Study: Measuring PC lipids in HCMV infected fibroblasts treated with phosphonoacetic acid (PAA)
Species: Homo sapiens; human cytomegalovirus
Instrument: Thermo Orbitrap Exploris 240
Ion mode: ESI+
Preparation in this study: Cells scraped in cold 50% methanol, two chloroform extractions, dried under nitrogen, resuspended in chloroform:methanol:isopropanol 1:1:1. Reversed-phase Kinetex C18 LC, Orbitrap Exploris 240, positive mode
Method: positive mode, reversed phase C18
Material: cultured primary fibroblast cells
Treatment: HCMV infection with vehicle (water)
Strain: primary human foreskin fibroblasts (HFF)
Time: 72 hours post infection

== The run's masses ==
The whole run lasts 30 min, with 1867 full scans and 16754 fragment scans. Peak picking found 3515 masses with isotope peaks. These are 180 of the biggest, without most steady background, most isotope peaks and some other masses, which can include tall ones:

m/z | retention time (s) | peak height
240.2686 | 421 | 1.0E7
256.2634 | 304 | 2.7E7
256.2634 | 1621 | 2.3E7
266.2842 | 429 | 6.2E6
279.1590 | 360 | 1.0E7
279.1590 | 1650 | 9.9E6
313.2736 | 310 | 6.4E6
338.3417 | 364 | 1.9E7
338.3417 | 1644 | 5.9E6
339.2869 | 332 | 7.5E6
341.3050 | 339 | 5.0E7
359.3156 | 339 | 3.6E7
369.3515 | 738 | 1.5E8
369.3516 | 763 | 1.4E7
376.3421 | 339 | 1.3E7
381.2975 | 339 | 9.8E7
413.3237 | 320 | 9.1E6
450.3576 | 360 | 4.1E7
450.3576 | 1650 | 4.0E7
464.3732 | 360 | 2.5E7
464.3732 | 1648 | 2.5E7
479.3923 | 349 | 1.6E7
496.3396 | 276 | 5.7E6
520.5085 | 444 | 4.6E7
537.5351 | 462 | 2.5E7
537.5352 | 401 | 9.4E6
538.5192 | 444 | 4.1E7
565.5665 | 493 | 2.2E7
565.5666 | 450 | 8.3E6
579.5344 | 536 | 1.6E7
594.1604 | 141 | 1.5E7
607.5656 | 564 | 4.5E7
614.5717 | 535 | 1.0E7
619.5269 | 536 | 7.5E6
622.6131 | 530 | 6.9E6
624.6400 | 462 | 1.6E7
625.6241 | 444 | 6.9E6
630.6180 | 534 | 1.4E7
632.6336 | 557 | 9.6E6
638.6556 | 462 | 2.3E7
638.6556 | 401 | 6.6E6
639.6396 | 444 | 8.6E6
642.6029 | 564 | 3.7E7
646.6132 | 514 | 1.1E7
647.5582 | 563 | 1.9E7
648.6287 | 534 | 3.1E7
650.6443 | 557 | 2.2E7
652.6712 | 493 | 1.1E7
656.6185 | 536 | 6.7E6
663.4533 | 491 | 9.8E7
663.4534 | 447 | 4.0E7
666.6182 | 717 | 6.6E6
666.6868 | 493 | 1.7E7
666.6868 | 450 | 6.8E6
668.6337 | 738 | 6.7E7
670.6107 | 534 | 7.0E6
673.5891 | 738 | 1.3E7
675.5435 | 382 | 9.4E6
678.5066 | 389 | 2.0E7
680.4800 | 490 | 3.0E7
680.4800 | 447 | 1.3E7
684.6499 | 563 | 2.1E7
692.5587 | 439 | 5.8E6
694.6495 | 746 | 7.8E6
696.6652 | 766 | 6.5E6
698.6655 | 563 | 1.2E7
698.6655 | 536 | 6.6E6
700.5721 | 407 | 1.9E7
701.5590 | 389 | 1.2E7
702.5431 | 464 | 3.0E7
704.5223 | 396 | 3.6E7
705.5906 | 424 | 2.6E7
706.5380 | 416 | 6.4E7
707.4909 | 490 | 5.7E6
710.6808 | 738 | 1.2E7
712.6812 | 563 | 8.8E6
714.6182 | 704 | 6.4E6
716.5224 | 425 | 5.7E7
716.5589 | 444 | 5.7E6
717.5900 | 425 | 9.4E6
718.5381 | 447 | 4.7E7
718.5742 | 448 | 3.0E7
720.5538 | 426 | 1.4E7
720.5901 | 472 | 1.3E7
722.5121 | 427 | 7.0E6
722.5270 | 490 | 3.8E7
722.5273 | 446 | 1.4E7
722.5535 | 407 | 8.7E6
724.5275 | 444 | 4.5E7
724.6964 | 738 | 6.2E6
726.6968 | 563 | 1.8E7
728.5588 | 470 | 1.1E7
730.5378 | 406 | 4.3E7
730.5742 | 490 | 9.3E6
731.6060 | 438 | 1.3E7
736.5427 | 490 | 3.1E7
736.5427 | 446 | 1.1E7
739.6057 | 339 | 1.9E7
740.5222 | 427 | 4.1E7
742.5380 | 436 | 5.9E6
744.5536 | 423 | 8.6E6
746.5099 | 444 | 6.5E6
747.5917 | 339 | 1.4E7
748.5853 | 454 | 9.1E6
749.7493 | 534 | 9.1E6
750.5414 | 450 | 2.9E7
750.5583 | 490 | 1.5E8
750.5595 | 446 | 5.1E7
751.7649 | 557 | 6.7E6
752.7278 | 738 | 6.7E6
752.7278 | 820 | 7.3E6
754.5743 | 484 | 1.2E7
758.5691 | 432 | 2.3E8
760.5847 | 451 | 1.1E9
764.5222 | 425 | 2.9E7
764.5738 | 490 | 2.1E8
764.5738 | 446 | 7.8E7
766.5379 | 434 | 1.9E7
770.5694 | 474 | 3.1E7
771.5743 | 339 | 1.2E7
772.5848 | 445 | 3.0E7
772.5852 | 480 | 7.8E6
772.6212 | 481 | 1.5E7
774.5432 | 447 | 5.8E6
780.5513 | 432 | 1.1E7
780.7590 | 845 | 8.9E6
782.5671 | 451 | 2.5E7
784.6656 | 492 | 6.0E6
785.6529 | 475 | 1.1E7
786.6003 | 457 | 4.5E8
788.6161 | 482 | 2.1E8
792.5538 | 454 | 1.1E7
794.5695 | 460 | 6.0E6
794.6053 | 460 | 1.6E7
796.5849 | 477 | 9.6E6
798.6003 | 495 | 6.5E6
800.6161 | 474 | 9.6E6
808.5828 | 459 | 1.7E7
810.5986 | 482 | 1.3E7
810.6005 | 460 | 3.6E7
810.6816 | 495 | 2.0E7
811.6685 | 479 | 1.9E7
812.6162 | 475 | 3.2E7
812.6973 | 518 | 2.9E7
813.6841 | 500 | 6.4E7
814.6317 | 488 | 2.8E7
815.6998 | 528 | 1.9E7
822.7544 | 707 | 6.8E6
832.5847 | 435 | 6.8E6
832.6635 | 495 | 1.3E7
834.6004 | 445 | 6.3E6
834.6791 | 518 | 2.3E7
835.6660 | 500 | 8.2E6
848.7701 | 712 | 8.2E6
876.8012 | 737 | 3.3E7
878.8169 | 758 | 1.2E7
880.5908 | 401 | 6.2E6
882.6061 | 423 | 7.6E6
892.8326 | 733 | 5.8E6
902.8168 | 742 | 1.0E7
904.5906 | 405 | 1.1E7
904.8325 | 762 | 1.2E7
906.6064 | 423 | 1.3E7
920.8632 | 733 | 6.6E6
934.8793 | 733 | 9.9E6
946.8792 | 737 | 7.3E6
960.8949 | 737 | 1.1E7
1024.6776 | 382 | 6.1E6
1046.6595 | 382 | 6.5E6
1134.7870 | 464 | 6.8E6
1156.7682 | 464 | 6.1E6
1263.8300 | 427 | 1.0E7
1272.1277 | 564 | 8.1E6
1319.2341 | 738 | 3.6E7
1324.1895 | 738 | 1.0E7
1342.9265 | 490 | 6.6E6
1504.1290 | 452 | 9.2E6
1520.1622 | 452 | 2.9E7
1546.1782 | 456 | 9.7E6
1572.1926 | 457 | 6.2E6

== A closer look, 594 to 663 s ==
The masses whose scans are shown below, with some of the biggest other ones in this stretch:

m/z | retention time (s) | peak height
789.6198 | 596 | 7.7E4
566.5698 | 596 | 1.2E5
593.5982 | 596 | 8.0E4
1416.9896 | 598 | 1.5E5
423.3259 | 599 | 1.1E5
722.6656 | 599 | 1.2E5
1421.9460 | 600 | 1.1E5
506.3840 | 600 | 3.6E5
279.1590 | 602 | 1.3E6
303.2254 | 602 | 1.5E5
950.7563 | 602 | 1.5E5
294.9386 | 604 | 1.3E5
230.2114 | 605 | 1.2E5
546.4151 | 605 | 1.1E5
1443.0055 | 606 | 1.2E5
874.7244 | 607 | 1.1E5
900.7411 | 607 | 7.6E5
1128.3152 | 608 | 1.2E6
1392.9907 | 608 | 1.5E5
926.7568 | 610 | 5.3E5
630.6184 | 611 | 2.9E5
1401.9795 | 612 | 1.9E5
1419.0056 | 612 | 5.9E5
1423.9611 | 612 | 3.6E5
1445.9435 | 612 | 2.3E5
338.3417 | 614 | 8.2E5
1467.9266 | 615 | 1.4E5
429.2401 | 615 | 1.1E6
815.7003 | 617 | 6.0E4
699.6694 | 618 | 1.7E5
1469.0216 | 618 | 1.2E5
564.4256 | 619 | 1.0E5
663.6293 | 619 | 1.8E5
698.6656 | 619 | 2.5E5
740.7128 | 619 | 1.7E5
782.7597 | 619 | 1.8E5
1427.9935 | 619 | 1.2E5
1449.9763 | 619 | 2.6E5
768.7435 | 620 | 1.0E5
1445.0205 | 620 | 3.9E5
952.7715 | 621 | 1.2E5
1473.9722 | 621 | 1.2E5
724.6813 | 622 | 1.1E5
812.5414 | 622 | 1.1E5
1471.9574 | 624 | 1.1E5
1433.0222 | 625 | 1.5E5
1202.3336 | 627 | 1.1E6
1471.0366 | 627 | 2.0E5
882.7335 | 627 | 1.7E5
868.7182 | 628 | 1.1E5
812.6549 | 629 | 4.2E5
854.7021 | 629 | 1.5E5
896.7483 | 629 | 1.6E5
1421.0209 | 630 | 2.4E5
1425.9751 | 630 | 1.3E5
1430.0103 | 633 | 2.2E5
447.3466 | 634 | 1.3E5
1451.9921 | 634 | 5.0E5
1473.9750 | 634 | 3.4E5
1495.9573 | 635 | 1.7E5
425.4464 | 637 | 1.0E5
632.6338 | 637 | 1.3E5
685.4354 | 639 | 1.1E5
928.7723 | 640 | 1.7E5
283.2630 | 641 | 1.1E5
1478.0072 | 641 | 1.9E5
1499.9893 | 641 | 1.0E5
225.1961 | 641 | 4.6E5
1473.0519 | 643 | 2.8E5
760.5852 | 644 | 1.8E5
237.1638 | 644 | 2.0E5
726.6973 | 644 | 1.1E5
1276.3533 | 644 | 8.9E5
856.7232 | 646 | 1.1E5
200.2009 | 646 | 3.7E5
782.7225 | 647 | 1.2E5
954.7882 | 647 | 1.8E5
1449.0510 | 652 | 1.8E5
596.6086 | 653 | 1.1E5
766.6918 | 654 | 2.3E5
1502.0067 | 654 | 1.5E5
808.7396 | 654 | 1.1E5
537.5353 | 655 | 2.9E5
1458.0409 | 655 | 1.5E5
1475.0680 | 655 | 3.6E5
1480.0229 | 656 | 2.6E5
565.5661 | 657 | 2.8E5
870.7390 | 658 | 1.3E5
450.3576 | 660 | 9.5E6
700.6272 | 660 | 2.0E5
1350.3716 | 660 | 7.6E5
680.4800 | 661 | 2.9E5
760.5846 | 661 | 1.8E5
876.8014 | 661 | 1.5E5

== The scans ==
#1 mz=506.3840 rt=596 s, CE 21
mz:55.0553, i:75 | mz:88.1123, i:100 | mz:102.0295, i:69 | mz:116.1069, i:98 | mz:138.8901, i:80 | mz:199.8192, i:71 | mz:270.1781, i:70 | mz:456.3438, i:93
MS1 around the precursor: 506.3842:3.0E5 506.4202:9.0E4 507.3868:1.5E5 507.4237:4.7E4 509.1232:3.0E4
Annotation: Best ion formula, uncertain: C30H52NO5+.

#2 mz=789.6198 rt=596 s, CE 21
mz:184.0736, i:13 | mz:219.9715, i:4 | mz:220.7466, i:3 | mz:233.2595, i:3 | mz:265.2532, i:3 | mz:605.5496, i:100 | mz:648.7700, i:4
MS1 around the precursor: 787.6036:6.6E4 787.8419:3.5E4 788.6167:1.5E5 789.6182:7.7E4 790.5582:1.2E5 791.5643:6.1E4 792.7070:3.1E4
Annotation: Probably PC 36:1, C44H86NO8P, as [M+H]+. The selected precursor is its M+1 isotope peak. (p = 0.74)

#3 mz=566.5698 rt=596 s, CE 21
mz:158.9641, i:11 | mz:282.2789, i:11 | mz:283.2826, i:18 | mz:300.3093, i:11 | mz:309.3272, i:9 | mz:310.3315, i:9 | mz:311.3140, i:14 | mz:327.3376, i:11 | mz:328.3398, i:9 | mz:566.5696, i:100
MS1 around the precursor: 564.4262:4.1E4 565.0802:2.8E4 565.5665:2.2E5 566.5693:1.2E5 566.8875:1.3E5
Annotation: Composition C36H73N2O2+; not identified further. The selected precursor is its M+1 isotope peak. The spectrum may be mixed.

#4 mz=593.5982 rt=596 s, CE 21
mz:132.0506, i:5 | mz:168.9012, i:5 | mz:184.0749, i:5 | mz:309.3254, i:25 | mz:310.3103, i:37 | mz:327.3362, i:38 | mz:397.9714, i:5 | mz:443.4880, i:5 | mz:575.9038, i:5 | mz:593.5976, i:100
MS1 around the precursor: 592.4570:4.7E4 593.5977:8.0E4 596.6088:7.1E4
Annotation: [M+H]+ of C38H76N2O2; a weak lead is CCCCCCCCCCCCCCCCCC(=O)NCCNC(=O)CCCCCCCCCCCCCCCCC or something close to it. (p = 0.51). Likely class: Fatty Acyls.
Possible structures for C38H76N2O2 [M+H]+ (probability): 0.39 CCCCCCCCCCCCCCCCCC(=O)NCCNC(=O)CCCCCCCCCCCCCCCCC; 0.61 none of these
Fragment ions: 309.3254: C20H41N2+; 310.3103: C20H40NO+; 327.3362: C20H43N2O+; 593.5976: C38H77N2O2+ (precursor)

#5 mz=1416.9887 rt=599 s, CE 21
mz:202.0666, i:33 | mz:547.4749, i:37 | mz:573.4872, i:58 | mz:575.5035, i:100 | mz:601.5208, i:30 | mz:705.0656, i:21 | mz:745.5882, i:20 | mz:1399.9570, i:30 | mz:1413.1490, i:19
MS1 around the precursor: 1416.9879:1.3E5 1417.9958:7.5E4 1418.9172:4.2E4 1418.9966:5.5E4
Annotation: Best ion formula, uncertain: C77H144NO17P2+. Some main peaks are unassigned, so the spectrum may be mixed.

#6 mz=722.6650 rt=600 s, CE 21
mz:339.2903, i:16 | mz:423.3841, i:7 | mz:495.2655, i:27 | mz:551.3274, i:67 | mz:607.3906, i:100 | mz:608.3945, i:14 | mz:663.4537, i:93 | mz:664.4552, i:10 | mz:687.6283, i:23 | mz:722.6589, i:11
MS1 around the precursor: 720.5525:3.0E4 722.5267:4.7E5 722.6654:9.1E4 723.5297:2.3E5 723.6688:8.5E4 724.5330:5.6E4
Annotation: Best ion formula, uncertain: C45H88NO5+. The spectrum may be mixed.

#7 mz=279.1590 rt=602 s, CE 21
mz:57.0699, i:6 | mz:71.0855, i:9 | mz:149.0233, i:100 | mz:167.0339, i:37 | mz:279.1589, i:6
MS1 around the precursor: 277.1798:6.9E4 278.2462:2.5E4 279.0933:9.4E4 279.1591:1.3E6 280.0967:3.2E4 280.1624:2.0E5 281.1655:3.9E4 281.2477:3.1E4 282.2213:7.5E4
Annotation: Tentatively MEHP, CCCCC(CC)COC(=O)c1ccccc1C(=O)O (C16H22O4, [M+H]+). (p = 0.67). Likely class: Benzene and substituted derivatives.
Possible structures for C16H22O4 [M+H]+ (probability): 0.67 MEHP, CCCCC(CC)COC(=O)c1ccccc1C(=O)O; 0.04 Octyl hydrogen phthalate, CCCCCCCCOC(=O)c1ccccc1C(=O)O; 0.29 none of these
Fragment ions: 57.0699: C4H9+; 71.0855: C5H11+; 149.0233: C8H5O3+ (loss of C8H18O); 167.0339: C8H7O4+ (loss of C8H16); 279.1589: C16H23O4+ (precursor)

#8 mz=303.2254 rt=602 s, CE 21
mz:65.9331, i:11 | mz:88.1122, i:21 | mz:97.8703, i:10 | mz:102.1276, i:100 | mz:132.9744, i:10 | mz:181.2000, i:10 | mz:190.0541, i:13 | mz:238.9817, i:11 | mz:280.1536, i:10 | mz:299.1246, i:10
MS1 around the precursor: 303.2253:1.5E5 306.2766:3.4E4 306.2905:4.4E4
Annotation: Not annotated.

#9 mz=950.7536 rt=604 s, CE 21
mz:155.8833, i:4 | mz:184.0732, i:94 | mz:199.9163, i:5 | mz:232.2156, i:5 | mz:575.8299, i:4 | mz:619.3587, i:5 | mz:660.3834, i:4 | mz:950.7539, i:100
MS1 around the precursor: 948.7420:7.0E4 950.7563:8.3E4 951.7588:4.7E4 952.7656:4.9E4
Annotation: Tentatively the lipid PC 48:4 (C56H104NO8P, [M+H]+). A better scan would help confirm this. (p = 0.70).
Fragment ions: 184.0732: C5H15NO4P+; 950.7539: C56H105NO8P+ (precursor)

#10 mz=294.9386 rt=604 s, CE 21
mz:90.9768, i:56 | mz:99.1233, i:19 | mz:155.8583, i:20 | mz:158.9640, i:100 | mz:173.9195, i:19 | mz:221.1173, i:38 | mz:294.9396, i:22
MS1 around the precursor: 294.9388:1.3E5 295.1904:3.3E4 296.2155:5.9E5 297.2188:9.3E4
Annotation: Reads as salt cluster ion. (p = 0.95)

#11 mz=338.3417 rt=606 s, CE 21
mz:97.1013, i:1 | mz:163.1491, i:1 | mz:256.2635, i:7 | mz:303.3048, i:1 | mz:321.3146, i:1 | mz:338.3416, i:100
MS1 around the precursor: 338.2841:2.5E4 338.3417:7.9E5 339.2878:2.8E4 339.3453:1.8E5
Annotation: Likely formula C22H43NO ([M+H]+, ion C22H44NO+). (p = 0.88).
Fragment ions: 97.1013: C7H13+; 256.2635: C16H34NO+ (loss of C6H10); 303.3048: C22H39+ (loss of H2O + NH3); 321.3146: C22H41O+ (loss of NH3); 338.3416: C22H44NO+ (precursor)

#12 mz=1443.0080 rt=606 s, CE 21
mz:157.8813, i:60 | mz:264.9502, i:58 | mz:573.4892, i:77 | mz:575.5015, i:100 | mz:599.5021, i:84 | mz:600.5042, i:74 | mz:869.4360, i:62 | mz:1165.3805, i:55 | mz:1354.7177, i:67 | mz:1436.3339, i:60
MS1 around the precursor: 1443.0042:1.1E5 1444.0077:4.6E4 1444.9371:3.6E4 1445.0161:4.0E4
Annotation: Best ion formula, uncertain: C79H146NO17P2+. A better scan would help confirm this. Some main peaks are unassigned, so the spectrum may be mixed.

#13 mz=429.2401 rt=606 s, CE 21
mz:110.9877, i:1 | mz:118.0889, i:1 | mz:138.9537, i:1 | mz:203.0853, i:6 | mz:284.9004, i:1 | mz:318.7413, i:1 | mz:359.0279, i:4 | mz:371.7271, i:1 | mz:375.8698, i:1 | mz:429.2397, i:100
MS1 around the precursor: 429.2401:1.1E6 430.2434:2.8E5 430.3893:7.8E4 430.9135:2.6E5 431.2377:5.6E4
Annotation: Reads as siloxane background ion. A better scan would help confirm this. (p = 0.93)

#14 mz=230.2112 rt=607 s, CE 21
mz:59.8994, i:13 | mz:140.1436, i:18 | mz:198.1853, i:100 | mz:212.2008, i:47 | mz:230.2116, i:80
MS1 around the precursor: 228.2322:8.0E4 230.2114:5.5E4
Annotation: Likely formula C13H27NO2 ([M+H]+, ion C13H28NO2+). (p = 0.90).
Fragment ions: 140.1436: C9H18N+ (loss of C4H10O2); 198.1853: C12H24NO+ (loss of CH4O); 212.2008: C13H26NO+ (loss of H2O); 230.2116: C13H28NO2+ (precursor)

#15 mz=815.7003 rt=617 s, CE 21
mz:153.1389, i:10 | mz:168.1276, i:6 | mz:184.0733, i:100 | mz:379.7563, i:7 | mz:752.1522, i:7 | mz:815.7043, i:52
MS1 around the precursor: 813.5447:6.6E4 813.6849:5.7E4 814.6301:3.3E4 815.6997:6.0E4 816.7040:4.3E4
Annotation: Fragments are those of a sphingomyelin. Mass fits SM 42:1;O2, C47H95N2O6P, as [M+H]+.
Fragment ions: 153.1389: C9H17N2+; 184.0733: C5H15NO4P+; 815.7043: C47H96N2O6P+ (precursor)

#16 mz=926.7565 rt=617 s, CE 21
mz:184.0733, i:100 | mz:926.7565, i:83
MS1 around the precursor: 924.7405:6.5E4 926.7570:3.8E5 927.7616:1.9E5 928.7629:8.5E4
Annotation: PC 46:2, C54H104NO8P, [M+H]+; phosphatidylcholine by its class-specific fragments.
Fragment ions: 184.0733: C5H15NO4P+; 926.7565: C54H105NO8P+ (precursor)

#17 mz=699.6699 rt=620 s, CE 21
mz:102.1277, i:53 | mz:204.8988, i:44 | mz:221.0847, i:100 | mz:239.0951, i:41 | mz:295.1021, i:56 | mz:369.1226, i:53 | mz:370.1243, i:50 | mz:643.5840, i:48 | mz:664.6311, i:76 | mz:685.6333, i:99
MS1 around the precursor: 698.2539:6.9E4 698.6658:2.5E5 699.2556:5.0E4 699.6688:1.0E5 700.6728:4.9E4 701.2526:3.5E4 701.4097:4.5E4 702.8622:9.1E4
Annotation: Best ion formula, uncertain: C43H88NO5+. The selected precursor is its M+1 isotope peak.

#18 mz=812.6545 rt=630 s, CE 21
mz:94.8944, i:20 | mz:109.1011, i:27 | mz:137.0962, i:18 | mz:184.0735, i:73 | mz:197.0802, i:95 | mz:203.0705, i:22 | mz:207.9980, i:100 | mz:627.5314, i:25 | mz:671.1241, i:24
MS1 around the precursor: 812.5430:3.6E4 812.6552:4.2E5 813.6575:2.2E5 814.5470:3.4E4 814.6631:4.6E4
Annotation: Precursor ion composition C47H91NO7P+; no structure assigned.
Fragment ions: 109.1011: C8H13+; 137.0962: C9H13O+; 184.0735: C5H15NO4P+; 197.0802: C10H13O4+; 203.0705: C12H11O3+

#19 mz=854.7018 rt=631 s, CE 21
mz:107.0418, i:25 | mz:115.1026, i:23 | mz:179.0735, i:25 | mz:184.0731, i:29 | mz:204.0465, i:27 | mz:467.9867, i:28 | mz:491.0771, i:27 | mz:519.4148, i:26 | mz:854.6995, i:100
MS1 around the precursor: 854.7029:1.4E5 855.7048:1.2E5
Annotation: ether phosphatidylcholine; PC O-42:3; C50H96NO7P; [M+H]+. Only the total of carbons and double bonds is known.
Fragment ions: 179.0735: C13H9N+•; 184.0731: C5H15NO4P+; 854.6995: C50H97NO7P+ (precursor)

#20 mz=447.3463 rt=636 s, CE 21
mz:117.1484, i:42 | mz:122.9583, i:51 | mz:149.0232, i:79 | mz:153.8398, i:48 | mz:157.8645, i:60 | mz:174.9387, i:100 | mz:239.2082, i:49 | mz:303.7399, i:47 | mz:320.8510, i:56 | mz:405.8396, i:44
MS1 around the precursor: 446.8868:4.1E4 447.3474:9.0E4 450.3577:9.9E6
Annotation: Best ion formula, uncertain: C28H47O4+. Another ion of the same compound would help confirm this. Some main peaks are unassigned, so the spectrum may be mixed.

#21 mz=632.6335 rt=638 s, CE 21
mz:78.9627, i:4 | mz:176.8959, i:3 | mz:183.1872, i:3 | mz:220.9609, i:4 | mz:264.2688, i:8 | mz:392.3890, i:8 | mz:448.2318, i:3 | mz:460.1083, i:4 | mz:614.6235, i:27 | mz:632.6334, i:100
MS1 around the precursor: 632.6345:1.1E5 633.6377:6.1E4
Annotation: Composition C42H82NO2+; not identified further. A better scan would help confirm this. (p = 0.91).
Fragment ions: 264.2688: C18H34N+; 392.3890: C26H50NO+; 614.6235: C42H80NO+ (loss of H2O); 632.6334: C42H82NO2+ (precursor)

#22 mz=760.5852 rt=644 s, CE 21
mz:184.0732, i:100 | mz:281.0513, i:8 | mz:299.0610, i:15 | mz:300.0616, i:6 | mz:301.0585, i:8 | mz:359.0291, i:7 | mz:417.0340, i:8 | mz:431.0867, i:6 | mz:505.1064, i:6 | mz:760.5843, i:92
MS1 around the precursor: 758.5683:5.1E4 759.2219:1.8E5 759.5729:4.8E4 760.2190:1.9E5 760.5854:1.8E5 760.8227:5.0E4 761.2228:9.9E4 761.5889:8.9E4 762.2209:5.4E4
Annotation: Likely formula C42H82NO8P ([M+H]+, ion C42H83NO8P+). (p = 0.95). Likely class: Glycerophospholipids.
Fragment ions: 184.0732: C5H15NO4P+; 760.5843: C42H83NO8P+ (precursor)

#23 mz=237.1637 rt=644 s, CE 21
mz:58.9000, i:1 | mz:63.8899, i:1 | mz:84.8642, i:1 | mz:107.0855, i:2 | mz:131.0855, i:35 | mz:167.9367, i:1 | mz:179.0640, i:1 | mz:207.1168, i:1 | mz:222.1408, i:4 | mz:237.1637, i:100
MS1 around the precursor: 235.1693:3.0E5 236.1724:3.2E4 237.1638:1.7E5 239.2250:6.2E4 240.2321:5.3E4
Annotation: Composition C18H21+; not identified further. (p = 0.99).
Fragment ions: 107.0855: C8H11+ (loss of C10H10); 131.0855: C10H11+ (loss of C8H10); 237.1637: C18H21+ (precursor)

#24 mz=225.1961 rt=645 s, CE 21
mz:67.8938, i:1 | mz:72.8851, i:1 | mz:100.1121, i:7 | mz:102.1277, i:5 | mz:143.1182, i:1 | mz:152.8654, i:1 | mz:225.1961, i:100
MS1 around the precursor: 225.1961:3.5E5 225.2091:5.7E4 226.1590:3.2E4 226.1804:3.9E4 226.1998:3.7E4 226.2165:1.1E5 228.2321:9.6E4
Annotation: Best structure, with high confidence: Dicyclohexylurea, O=C(NC1CCCCC1)NC1CCCCC1 (C13H24N2O, [M+H]+). (p = 0.91). Likely class: Organic carbonic acids and derivatives.
Possible structures for C13H24N2O [M+H]+ (probability): 0.91 Dicyclohexylurea, O=C(NC1CCCCC1)NC1CCCCC1; 0.09 none of these
Fragment ions: 100.1121: C6H14N+ (piece *NC1CCCCC1); 102.1277: C6H16N+ (loss of C7H9NO); 143.1182: C7H15N2O+ (piece *NC(=O)NC1CCCCC1); 225.1961: C13H25N2O+ (precursor)

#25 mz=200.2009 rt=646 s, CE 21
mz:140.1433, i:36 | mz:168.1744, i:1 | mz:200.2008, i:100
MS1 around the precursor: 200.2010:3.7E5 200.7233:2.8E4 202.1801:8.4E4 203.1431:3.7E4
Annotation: Likely formula C12H25NO ([M+H]+, ion C12H26NO+). (p = 0.76).
Fragment ions: 140.1433: C9H18N+ (loss of C3H8O); 200.2008: C12H26NO+ (precursor)

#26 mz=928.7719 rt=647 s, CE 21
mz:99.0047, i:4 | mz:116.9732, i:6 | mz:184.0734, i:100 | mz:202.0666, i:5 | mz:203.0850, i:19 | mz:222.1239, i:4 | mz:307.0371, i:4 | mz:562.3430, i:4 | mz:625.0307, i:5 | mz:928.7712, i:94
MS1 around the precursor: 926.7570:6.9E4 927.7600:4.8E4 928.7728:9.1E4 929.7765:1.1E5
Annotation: Lipid: PC 46:1 (C54H106NO8P, [M+H]+).
Fragment ions: 116.9732: C3H2O3P+; 184.0734: C5H15NO4P+; 203.0850: C16H11+; 928.7712: C54H107NO8P+ (precursor)

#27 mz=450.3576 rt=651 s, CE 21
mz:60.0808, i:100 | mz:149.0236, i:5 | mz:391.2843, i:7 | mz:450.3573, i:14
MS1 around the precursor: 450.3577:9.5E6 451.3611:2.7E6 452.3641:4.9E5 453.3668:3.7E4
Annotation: Composition C27H48NO4+; not identified further. (p = 0.97).
Fragment ions: 60.0808: C3H10N+; 149.0236: C8H5O3+; 391.2843: C24H39O4+ (loss of C3H9N); 450.3573: C27H48NO4+ (precursor)

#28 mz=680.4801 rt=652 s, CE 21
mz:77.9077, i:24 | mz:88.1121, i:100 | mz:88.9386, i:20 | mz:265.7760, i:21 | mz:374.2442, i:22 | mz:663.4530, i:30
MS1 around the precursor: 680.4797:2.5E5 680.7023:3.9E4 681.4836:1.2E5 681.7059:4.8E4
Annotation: Composition C42H67NO4P+; not identified further. Another ion of the same compound would help confirm this. (p = 0.93).
Fragment ions: 663.4530: C42H64O4P+ (loss of NH3)

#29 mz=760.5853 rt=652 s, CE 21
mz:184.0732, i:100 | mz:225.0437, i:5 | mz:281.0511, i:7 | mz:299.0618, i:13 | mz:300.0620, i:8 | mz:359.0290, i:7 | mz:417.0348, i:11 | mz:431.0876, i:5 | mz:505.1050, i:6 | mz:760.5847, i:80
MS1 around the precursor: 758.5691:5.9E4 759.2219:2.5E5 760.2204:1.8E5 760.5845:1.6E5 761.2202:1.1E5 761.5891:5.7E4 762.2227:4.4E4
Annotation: Likely formula C42H82NO8P ([M+H]+, ion C42H83NO8P+). (p = 0.94). Likely class: Glycerophospholipids.
Fragment ions: 184.0732: C5H15NO4P+; 760.5847: C42H83NO8P+ (precursor)

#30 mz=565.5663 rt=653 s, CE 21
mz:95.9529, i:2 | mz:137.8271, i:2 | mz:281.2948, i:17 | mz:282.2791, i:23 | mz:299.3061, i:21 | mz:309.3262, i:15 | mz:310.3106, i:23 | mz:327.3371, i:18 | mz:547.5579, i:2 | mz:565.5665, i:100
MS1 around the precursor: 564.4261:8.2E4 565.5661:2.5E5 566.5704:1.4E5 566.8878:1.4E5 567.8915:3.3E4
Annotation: Composition C36H73N2O2+; not identified further. (p = 1.00).
Fragment ions: 281.2948: C18H37N2+; 282.2791: C18H36NO+; 299.3061: C18H39N2O+; 309.3262: C20H41N2+; 310.3106: C20H40NO+; 327.3371: C20H43N2O+; 565.5665: C36H73N2O2+ (precursor)

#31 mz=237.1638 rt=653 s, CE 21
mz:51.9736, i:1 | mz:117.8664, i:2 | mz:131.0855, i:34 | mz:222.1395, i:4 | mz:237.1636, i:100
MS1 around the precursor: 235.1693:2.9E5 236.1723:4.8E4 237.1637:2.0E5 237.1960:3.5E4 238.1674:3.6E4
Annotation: Composition C18H21+; not identified further. (p = 0.93).
Fragment ions: 131.0855: C10H11+ (loss of C8H10); 222.1395: C17H18+•; 237.1636: C18H21+ (precursor)

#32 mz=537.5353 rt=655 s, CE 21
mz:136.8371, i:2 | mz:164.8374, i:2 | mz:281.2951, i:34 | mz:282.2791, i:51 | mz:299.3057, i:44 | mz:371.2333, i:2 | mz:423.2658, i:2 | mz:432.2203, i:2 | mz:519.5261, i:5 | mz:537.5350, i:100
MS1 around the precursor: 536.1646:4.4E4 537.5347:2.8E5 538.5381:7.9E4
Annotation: Likely formula C34H68N2O2 ([M+H]+, ion C34H69N2O2+). (p = 0.96). Likely class: Fatty Acyls.
Possible structures for C34H68N2O2 [M+H]+ (probability): 0.57 N-[2-(hexadecanoylamino)ethyl]hexadecanamide, CCCCCCCCCCCCCCCC(=O)NCCNC(=O)CCCCCCCCCCCCCCC; 0.43 none of these
Fragment ions: 281.2951: C18H37N2+; 282.2791: C18H36NO+; 299.3057: C18H39N2O+; 519.5261: C34H67N2O+ (loss of H2O); 537.5350: C34H69N2O2+ (precursor)

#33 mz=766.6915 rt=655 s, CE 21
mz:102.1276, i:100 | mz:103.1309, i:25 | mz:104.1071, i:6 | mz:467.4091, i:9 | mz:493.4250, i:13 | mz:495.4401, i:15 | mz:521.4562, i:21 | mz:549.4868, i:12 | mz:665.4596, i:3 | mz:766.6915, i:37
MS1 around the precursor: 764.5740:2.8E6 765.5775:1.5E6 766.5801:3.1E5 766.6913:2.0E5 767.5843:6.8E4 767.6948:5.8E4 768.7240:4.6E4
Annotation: Composition C47H92NO6+; not identified further. (p = 0.96). Likely class: Glycerolipids.
Fragment ions: 467.4091: C29H55O4+; 493.4250: C31H57O4+; 495.4401: C31H59O4+; 521.4562: C33H61O4+; 549.4868: C35H65O4+; 766.6915: C47H92NO6+ (precursor)

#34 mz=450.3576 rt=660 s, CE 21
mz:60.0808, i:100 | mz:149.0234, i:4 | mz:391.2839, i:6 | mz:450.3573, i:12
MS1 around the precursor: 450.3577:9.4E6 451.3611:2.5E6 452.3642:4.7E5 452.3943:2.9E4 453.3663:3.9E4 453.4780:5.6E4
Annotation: Composition C27H48NO4+; not identified further. (p = 0.97).
Fragment ions: 60.0808: C3H10N+; 391.2839: C24H39O4+ (loss of C3H9N); 450.3573: C27H48NO4+ (precursor)

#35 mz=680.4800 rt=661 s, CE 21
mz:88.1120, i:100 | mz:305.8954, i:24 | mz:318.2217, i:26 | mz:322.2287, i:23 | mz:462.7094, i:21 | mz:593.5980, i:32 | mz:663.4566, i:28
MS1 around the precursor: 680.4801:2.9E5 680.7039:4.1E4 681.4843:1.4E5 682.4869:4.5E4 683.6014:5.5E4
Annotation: Composition C42H67NO4P+; not identified further. Another ion of the same compound would help confirm this. (p = 0.93).
Fragment ions: 318.2217: C23H28N+

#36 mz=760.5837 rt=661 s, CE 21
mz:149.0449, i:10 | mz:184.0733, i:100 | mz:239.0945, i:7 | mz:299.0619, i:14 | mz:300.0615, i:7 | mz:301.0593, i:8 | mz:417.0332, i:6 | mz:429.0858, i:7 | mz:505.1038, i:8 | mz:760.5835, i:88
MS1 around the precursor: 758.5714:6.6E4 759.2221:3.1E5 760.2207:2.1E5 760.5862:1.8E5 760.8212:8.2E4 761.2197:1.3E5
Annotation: Likely formula C42H82NO8P ([M+H]+, ion C42H83NO8P+). (p = 0.92). Likely class: Glycerophospholipids.
Fragment ions: 149.0449: C5H9O5+; 184.0733: C5H15NO4P+; 760.5835: C42H83NO8P+ (precursor)

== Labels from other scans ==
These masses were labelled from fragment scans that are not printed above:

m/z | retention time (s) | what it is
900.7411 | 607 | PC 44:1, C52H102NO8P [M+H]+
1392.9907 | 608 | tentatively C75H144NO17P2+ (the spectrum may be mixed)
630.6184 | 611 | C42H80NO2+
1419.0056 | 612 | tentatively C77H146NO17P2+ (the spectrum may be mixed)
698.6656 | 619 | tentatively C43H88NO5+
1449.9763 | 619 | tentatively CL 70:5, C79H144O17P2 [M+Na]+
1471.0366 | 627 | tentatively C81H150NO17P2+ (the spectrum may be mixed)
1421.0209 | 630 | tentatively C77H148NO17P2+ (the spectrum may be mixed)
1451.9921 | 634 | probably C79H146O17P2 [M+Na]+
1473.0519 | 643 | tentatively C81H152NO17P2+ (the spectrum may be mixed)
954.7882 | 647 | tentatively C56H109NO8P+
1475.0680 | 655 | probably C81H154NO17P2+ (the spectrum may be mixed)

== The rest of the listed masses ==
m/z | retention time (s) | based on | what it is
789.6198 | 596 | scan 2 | perhaps an isotope peak of C44H87NO8P+
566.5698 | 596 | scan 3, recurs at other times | perhaps an isotope peak of C36H73N2O2+ (perhaps background, or a peak's tail)
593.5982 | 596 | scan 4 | tentatively CCCCCCCCCCCCCCCCCC(=O)NCCNC(=O)CCCCCCCCCCCCCCCCC or an isomer, C38H76N2O2 [M+H]+, usually a lab contaminant
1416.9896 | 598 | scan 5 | tentatively C77H144NO17P2+ (the spectrum may be mixed)
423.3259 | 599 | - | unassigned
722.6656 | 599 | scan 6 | tentatively C45H88NO5+ (the spectrum may be mixed)
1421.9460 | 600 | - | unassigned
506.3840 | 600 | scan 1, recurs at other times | tentatively C30H52NO5+ (perhaps background, or a peak's tail)
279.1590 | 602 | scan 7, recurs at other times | tentatively MEHP, C16H22O4 [M+H]+, usually a lab contaminant (perhaps background, or a peak's tail)
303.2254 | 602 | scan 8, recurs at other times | unassigned (perhaps background, or a peak's tail)
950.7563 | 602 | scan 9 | tentatively PC 48:4, C56H104NO8P [M+H]+
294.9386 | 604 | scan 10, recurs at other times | probably a salt cluster ion (perhaps background, or a peak's tail)
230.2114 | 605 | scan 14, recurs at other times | probably C13H27NO2 [M+H]+ (perhaps background, or a peak's tail)
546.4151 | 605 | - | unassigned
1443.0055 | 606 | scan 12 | tentatively C79H146NO17P2+ (the spectrum may be mixed)
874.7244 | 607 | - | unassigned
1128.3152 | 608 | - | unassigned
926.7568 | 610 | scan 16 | PC 46:2, C54H104NO8P [M+H]+
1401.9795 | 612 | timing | probably [M+H]+ of the molecule that gives 1419.0056 (tentatively C77H142O17P2)
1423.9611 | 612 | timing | probably [M+Na]+ of the molecule that gives 1419.0056 (tentatively C77H142O17P2)
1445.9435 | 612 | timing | probably [M+2Na-H]+ of the molecule that gives 1419.0056 (tentatively C77H142O17P2)
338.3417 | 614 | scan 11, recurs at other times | probably C22H43NO [M+H]+ (perhaps background, or a peak's tail)
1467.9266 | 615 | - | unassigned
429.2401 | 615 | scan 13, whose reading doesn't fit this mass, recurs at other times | unassigned (perhaps background, or a peak's tail)
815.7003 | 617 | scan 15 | SM 42:1;O2, C47H95N2O6P [M+H]+
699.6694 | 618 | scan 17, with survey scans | probably an isotope peak of 698.6656
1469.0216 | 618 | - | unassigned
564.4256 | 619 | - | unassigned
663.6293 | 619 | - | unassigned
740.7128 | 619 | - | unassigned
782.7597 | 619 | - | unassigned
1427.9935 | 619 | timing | probably [M+H]+ of the molecule that gives 1449.9763 (tentatively CL 70:5)
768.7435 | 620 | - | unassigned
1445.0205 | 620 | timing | probably [M+NH4]+ of the molecule that gives 1449.9763 (tentatively CL 70:5)
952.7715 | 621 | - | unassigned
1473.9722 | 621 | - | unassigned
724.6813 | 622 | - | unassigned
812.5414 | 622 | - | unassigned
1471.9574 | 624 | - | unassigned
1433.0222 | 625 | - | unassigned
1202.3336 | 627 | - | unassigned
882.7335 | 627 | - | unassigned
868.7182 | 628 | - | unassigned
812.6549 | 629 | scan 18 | C47H91NO7P+
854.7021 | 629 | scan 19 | PC O-42:3, C50H96NO7P [M+H]+
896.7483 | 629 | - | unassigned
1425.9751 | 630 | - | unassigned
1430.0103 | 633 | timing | probably [M+H]+ of the molecule that gives 1451.9921 (C79H146O17P2)
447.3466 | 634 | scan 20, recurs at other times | tentatively C28H47O4+ (the spectrum may be mixed) (perhaps background, or a peak's tail)
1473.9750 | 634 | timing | probably [M+2Na-H]+ of the molecule that gives 1451.9921 (C79H146O17P2)
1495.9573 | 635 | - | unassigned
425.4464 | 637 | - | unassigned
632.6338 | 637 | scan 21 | probably C42H82NO2+
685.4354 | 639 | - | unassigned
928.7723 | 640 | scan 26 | PC 46:1, C54H106NO8P [M+H]+
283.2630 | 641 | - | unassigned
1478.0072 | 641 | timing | probably [M+Na]+ of the molecule that gives 1473.0519 (tentatively C81H148O17P2)
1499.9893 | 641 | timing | probably [M+2Na-H]+ of the molecule that gives 1473.0519 (tentatively C81H148O17P2)
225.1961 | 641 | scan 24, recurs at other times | Dicyclohexylurea, C13H24N2O [M+H]+, usually a lab contaminant (perhaps background, or a peak's tail)
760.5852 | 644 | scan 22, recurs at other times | probably C42H82NO8P [M+H]+ (perhaps background, or a peak's tail)
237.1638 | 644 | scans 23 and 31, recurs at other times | C18H21+ (perhaps background, or a peak's tail)
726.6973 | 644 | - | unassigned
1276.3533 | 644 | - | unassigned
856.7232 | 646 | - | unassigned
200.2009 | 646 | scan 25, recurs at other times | probably C12H25NO [M+H]+ (perhaps background, or a peak's tail)
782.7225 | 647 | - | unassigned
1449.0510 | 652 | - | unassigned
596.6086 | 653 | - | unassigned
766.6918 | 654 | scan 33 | C47H92NO6+
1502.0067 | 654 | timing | probably [M+2Na-H]+ of the molecule that gives 1475.0680 (C81H150O17P2)
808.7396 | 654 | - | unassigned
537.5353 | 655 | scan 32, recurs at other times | probably C34H68N2O2 [M+H]+ (perhaps background, or a peak's tail)
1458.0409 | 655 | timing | probably [M+H]+ of the molecule that gives 1475.0680 (C81H150O17P2)
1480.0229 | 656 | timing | probably [M+Na]+ of the molecule that gives 1475.0680 (C81H150O17P2)
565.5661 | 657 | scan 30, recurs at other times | C36H73N2O2+ (perhaps background, or a peak's tail)
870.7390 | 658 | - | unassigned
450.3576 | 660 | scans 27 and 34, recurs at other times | C27H48NO4+ (perhaps background, or a peak's tail)
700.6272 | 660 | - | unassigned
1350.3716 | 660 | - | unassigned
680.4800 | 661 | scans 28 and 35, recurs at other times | probably C42H67NO4P+ (perhaps background, or a peak's tail)
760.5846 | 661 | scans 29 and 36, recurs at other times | probably C42H82NO8P [M+H]+ (perhaps background, or a peak's tail)
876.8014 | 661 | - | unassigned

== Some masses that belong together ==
- At 612 s, 4 masses probably come from one molecule, C77H142O17P2: 1419.0056 [M+NH4]+, 1401.9795 [M+H]+, 1423.9611 [M+Na]+ and 1445.9435 [M+2Na-H]+.
- At 619 s, 3 masses probably come from one molecule, tentatively CL 70:5 (C79H144O17P2): 1449.9763 [M+Na]+, 1427.9935 [M+H]+ and 1445.0205 [M+NH4]+.
- At 634 s, 3 masses probably come from one molecule, C79H146O17P2: 1451.9921 [M+Na]+, 1430.0103 [M+H]+ and 1473.9750 [M+2Na-H]+.
- At 643 s, 3 masses probably come from one molecule, C81H148O17P2: 1473.0519 [M+NH4]+, 1478.0072 [M+Na]+ and 1499.9893 [M+2Na-H]+.
- At 655 s, 4 masses probably come from one molecule, C81H150O17P2: 1475.0680 [M+NH4]+, 1458.0409 [M+H]+, 1480.0229 [M+Na]+ and 1502.0067 [M+2Na-H]+.